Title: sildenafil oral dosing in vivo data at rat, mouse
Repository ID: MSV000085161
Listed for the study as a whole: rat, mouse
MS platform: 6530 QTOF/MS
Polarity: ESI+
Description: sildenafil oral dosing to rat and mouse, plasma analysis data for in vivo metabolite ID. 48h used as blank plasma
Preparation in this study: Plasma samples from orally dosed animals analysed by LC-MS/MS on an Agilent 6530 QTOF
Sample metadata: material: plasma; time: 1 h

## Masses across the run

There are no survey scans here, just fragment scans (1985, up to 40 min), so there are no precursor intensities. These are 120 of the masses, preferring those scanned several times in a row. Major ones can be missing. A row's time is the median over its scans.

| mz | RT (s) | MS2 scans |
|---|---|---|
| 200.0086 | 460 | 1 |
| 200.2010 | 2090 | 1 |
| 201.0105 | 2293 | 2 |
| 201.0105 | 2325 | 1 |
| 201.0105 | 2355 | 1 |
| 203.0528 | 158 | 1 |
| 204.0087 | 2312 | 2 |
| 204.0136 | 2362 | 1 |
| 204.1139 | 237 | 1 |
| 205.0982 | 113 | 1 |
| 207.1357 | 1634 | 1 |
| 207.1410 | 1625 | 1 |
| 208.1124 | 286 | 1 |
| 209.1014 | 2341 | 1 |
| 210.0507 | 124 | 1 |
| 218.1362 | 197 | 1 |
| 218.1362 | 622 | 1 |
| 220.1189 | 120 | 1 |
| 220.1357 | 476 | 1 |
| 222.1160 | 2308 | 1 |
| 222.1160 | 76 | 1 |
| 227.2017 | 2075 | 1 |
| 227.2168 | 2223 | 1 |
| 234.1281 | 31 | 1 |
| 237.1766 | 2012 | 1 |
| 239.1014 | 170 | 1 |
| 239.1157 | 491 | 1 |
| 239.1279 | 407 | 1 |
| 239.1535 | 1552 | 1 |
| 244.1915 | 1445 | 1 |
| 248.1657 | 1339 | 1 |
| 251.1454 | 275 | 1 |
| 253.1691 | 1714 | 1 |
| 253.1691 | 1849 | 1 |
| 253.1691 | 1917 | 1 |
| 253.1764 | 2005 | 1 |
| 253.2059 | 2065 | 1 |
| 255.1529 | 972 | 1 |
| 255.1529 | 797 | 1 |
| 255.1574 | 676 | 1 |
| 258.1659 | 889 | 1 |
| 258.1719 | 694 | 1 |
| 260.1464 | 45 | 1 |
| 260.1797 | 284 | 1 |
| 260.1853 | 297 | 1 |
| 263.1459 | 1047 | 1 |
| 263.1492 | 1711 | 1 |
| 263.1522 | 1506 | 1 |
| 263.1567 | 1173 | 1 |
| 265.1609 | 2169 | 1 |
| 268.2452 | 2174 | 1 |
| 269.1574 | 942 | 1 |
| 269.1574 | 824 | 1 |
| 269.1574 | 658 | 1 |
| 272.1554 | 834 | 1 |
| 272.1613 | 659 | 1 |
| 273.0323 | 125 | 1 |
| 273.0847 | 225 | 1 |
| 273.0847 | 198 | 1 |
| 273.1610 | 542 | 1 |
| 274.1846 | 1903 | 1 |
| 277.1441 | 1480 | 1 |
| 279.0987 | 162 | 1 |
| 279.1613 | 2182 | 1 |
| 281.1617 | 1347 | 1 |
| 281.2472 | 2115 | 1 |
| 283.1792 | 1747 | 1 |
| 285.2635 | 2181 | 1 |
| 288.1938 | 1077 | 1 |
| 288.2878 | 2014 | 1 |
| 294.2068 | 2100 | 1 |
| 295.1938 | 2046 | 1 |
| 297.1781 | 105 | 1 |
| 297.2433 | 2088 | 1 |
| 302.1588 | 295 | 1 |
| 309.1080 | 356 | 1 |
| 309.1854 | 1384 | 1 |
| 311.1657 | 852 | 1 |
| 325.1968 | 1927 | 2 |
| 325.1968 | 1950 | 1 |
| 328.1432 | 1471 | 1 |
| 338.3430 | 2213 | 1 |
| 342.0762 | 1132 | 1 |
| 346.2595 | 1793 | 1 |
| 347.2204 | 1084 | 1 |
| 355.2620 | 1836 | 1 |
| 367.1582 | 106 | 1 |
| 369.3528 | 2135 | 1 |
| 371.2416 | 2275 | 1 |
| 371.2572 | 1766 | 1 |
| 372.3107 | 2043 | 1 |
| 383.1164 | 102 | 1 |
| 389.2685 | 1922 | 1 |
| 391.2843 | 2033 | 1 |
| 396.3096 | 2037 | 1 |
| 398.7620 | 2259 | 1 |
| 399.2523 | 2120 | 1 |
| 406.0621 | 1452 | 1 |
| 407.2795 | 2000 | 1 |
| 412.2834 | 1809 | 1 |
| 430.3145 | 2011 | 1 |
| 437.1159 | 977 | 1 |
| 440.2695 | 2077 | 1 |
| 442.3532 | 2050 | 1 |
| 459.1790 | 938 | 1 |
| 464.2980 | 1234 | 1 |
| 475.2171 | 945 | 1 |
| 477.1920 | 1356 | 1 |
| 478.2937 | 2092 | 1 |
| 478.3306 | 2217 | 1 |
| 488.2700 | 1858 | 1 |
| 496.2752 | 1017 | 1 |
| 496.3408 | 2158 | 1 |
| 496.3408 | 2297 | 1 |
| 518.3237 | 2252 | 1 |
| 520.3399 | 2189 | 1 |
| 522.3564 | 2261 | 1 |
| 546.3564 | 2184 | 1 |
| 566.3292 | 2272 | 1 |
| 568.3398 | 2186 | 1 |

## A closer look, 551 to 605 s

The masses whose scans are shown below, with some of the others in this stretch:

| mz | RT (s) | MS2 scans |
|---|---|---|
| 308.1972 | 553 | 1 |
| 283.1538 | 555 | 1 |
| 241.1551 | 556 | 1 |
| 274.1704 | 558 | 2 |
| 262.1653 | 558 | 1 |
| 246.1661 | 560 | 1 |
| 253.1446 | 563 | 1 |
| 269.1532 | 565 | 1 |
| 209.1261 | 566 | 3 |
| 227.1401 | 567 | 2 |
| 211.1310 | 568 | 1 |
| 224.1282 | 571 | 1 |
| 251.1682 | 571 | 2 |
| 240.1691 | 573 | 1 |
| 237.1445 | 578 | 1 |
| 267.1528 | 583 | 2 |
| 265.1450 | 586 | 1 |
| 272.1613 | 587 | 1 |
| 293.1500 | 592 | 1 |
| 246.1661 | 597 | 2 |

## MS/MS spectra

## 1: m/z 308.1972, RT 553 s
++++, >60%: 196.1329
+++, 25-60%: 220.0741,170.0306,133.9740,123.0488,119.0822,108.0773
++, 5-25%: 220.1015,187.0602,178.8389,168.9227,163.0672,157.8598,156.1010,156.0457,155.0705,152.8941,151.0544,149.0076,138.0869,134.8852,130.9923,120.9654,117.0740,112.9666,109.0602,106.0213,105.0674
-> Ion formula probably C16H26N3O3+. Much of the strong signal is not assigned to this ion.

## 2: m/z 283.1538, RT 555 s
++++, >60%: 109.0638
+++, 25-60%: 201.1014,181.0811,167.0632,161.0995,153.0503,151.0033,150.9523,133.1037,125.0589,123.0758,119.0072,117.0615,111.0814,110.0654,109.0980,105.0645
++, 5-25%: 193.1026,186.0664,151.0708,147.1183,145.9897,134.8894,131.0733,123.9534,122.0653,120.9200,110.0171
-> Ion formula probably C15H23O5+. This scan alone may not settle the call. Much of the strong signal is not assigned to this ion.

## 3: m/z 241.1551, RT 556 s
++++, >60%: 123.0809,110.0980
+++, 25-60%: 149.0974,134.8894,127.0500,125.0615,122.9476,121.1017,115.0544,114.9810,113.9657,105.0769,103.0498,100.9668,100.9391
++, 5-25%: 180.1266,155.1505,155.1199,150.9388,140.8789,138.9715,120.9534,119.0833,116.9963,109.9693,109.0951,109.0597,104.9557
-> Ion formula probably C12H21N2O3+. Much of the strong signal is not assigned to this ion.

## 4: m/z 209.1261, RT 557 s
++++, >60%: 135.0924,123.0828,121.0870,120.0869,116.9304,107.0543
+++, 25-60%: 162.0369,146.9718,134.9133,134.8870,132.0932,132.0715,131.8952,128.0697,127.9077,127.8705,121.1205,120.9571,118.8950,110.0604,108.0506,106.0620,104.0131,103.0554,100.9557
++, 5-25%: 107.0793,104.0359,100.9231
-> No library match. No confident formula.

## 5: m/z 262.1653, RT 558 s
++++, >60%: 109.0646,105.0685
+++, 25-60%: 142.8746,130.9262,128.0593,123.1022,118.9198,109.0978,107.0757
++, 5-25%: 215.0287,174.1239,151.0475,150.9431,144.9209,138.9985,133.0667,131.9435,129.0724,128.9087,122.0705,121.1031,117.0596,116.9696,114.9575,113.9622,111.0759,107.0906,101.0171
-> Ion formula probably C12H24NO5+. This scan alone may not settle the call. Much of the strong signal is not assigned to this ion.

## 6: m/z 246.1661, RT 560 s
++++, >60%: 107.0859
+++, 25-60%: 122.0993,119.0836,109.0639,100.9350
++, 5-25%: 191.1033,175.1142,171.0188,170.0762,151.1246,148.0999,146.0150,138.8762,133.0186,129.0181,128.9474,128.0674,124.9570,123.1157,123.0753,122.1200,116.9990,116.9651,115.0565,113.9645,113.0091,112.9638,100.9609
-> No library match. No confident formula.

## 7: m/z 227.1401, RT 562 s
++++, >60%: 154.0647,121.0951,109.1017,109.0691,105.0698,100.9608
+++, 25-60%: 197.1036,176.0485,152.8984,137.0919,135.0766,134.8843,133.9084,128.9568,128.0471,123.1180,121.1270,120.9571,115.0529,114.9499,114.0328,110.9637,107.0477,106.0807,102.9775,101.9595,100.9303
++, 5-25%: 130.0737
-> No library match. No confident formula. Fragments with one fitting formula: 109.1017 C8H13+, 105.0698 C8H9+.

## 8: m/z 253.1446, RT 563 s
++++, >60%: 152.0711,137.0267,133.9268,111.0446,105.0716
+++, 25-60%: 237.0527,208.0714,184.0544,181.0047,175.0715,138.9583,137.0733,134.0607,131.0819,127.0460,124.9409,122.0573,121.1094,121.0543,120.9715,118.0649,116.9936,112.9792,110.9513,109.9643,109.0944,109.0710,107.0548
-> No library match. No confident formula. Fragments with one fitting formula: 131.0819 C5H11N2O2+, 118.0649 C8H8N+, 111.0446 C6H7O2+.

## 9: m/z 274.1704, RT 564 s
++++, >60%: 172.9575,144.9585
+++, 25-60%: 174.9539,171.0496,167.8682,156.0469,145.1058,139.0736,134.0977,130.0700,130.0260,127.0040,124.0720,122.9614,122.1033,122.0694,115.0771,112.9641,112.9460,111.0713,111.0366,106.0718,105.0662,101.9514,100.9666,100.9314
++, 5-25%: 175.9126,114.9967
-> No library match. No confident formula.

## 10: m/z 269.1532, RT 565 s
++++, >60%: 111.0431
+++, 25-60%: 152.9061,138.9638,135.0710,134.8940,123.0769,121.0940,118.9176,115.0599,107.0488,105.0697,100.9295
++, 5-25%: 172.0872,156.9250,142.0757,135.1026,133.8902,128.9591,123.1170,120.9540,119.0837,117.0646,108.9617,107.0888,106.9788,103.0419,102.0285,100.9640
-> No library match. No confident formula. Fragments with one fitting formula: 123.1170 C9H15+, 107.0488 C7H7O+, 105.0697 C8H9+.

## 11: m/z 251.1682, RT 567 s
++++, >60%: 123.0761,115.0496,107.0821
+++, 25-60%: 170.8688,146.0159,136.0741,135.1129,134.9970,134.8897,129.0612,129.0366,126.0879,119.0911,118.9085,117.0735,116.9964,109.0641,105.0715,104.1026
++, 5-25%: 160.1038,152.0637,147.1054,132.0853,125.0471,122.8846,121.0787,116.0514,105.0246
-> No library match. No confident formula. Losses from the precursor: C3H9NO2 to 160.1038.

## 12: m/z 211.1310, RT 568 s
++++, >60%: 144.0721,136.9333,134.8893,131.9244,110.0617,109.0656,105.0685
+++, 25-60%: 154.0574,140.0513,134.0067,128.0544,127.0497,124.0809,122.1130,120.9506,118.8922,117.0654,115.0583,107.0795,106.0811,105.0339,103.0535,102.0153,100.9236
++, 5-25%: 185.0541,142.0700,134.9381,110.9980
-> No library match. No confident formula.

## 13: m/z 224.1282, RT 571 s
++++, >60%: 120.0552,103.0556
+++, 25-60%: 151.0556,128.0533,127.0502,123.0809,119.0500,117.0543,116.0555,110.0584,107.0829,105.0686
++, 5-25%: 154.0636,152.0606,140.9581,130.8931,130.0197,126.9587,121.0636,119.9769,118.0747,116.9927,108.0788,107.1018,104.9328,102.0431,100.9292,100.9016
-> Ion formula probably C12H18NO3+. This scan alone may not settle the call. Much of the strong signal is not assigned to this ion.

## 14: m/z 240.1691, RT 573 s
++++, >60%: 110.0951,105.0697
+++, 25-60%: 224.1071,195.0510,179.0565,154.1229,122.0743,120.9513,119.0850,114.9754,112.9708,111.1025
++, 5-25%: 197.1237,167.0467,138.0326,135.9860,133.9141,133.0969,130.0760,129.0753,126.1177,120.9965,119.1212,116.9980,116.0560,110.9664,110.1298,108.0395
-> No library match. No confident formula. Fragments with one fitting formula: 154.1229 C9H16NO+, 133.0969 C5H13N2O2+, 105.0697 C8H9+.

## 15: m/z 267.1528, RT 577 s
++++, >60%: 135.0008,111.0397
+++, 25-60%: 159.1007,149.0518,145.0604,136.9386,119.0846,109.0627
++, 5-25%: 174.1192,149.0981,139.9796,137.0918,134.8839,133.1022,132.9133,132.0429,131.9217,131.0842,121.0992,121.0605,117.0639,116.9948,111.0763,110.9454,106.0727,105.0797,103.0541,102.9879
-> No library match. No confident formula. Fragments with one fitting formula: 103.0541 C8H7+.

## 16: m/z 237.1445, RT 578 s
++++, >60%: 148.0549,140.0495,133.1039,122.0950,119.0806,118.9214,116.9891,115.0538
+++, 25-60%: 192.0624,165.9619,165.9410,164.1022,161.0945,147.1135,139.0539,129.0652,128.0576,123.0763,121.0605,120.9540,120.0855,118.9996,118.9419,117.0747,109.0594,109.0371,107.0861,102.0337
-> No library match. No confident formula.

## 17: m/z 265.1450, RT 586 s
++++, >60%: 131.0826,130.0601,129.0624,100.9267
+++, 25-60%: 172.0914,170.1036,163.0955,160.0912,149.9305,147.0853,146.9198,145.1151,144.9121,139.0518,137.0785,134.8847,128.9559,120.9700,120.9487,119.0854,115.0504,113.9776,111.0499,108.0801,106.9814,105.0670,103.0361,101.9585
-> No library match. No confident formula. Fragments with one fitting formula: 119.0854 C9H11+.

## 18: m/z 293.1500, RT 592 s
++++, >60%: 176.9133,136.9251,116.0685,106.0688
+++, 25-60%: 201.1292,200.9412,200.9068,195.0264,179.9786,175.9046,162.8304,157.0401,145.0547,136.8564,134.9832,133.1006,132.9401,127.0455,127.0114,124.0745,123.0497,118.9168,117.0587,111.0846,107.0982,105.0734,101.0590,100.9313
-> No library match. No confident formula.

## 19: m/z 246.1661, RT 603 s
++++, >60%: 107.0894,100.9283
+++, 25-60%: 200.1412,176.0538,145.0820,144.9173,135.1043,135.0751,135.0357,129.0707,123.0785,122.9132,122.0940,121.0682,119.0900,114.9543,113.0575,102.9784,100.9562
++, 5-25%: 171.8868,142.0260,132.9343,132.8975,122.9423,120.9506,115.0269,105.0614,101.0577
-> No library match. No confident formula.

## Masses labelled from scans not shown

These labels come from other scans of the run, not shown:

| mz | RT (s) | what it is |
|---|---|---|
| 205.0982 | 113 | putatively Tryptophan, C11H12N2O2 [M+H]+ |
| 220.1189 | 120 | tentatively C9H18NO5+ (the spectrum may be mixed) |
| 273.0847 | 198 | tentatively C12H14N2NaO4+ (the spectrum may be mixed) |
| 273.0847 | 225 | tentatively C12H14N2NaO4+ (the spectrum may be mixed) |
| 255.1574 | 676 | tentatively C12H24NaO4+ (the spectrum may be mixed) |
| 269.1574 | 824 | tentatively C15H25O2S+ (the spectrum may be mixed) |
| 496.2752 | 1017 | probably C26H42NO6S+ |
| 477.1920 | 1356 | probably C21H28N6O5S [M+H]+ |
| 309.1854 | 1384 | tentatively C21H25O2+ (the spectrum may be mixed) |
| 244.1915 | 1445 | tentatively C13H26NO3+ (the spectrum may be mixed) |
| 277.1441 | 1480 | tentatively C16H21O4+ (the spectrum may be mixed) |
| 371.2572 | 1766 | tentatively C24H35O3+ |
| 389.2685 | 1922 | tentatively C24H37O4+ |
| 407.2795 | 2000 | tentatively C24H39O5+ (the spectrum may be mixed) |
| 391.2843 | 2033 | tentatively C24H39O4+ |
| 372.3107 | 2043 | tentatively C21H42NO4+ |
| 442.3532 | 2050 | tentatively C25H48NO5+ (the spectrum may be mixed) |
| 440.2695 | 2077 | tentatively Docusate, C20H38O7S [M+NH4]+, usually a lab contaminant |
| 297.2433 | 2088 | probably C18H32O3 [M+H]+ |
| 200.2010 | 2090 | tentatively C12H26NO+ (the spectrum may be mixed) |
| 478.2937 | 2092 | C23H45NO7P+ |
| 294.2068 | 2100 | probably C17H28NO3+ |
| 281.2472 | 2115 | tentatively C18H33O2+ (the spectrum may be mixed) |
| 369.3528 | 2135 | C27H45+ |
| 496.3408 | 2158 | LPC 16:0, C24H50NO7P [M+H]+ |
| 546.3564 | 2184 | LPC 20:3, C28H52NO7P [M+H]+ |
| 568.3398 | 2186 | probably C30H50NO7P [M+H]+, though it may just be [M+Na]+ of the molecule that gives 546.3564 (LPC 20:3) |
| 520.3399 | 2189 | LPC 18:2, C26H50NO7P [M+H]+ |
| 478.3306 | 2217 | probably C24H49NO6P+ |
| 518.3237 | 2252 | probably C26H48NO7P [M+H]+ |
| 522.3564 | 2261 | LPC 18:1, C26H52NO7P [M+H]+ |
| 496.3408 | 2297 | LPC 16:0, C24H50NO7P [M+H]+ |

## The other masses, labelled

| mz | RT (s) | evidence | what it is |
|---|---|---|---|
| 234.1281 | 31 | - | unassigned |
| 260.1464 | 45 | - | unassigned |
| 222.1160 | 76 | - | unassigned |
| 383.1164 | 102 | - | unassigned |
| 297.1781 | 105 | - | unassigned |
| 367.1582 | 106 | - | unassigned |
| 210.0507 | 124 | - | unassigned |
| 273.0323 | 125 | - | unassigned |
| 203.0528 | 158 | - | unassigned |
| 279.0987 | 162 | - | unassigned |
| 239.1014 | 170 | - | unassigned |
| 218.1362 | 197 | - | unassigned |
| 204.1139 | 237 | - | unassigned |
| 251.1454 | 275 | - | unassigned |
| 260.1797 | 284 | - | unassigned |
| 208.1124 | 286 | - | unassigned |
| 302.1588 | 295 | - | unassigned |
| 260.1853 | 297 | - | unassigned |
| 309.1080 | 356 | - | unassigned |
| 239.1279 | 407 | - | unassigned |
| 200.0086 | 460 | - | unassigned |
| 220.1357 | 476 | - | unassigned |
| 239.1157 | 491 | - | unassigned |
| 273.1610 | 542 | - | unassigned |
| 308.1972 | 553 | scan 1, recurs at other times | tentatively C16H26N3O3+ (the spectrum may be mixed) (perhaps background, or a peak's tail) |
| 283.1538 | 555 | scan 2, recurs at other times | tentatively C15H23O5+ (the spectrum may be mixed) (perhaps background, or a peak's tail) |
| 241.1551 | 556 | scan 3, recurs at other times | tentatively C12H21N2O3+ (the spectrum may be mixed) (perhaps background, or a peak's tail) |
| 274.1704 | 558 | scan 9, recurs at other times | unassigned (perhaps background, or a peak's tail) |
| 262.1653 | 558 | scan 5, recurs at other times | tentatively C12H24NO5+ (the spectrum may be mixed) (perhaps background, or a peak's tail) |
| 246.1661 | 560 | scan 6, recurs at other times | unassigned (perhaps background, or a peak's tail) |
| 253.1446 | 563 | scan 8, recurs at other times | unassigned (perhaps background, or a peak's tail) |
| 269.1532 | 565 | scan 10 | unassigned |
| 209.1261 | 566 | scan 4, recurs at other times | unassigned (perhaps background, or a peak's tail) |
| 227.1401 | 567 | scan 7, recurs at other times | unassigned (perhaps background, or a peak's tail) |
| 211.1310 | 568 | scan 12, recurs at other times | unassigned (perhaps background, or a peak's tail) |
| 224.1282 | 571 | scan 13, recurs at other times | tentatively C12H18NO3+ (the spectrum may be mixed) (perhaps background, or a peak's tail) |
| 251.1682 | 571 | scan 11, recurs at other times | unassigned (perhaps background, or a peak's tail) |
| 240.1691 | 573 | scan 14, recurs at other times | unassigned (perhaps background, or a peak's tail) |
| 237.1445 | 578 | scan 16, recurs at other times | unassigned (perhaps background, or a peak's tail) |
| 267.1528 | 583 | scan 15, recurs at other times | unassigned (perhaps background, or a peak's tail) |
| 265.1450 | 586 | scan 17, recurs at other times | unassigned (perhaps background, or a peak's tail) |
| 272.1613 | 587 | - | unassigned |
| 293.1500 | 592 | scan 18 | unassigned |
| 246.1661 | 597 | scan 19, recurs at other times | unassigned (perhaps background, or a peak's tail) |
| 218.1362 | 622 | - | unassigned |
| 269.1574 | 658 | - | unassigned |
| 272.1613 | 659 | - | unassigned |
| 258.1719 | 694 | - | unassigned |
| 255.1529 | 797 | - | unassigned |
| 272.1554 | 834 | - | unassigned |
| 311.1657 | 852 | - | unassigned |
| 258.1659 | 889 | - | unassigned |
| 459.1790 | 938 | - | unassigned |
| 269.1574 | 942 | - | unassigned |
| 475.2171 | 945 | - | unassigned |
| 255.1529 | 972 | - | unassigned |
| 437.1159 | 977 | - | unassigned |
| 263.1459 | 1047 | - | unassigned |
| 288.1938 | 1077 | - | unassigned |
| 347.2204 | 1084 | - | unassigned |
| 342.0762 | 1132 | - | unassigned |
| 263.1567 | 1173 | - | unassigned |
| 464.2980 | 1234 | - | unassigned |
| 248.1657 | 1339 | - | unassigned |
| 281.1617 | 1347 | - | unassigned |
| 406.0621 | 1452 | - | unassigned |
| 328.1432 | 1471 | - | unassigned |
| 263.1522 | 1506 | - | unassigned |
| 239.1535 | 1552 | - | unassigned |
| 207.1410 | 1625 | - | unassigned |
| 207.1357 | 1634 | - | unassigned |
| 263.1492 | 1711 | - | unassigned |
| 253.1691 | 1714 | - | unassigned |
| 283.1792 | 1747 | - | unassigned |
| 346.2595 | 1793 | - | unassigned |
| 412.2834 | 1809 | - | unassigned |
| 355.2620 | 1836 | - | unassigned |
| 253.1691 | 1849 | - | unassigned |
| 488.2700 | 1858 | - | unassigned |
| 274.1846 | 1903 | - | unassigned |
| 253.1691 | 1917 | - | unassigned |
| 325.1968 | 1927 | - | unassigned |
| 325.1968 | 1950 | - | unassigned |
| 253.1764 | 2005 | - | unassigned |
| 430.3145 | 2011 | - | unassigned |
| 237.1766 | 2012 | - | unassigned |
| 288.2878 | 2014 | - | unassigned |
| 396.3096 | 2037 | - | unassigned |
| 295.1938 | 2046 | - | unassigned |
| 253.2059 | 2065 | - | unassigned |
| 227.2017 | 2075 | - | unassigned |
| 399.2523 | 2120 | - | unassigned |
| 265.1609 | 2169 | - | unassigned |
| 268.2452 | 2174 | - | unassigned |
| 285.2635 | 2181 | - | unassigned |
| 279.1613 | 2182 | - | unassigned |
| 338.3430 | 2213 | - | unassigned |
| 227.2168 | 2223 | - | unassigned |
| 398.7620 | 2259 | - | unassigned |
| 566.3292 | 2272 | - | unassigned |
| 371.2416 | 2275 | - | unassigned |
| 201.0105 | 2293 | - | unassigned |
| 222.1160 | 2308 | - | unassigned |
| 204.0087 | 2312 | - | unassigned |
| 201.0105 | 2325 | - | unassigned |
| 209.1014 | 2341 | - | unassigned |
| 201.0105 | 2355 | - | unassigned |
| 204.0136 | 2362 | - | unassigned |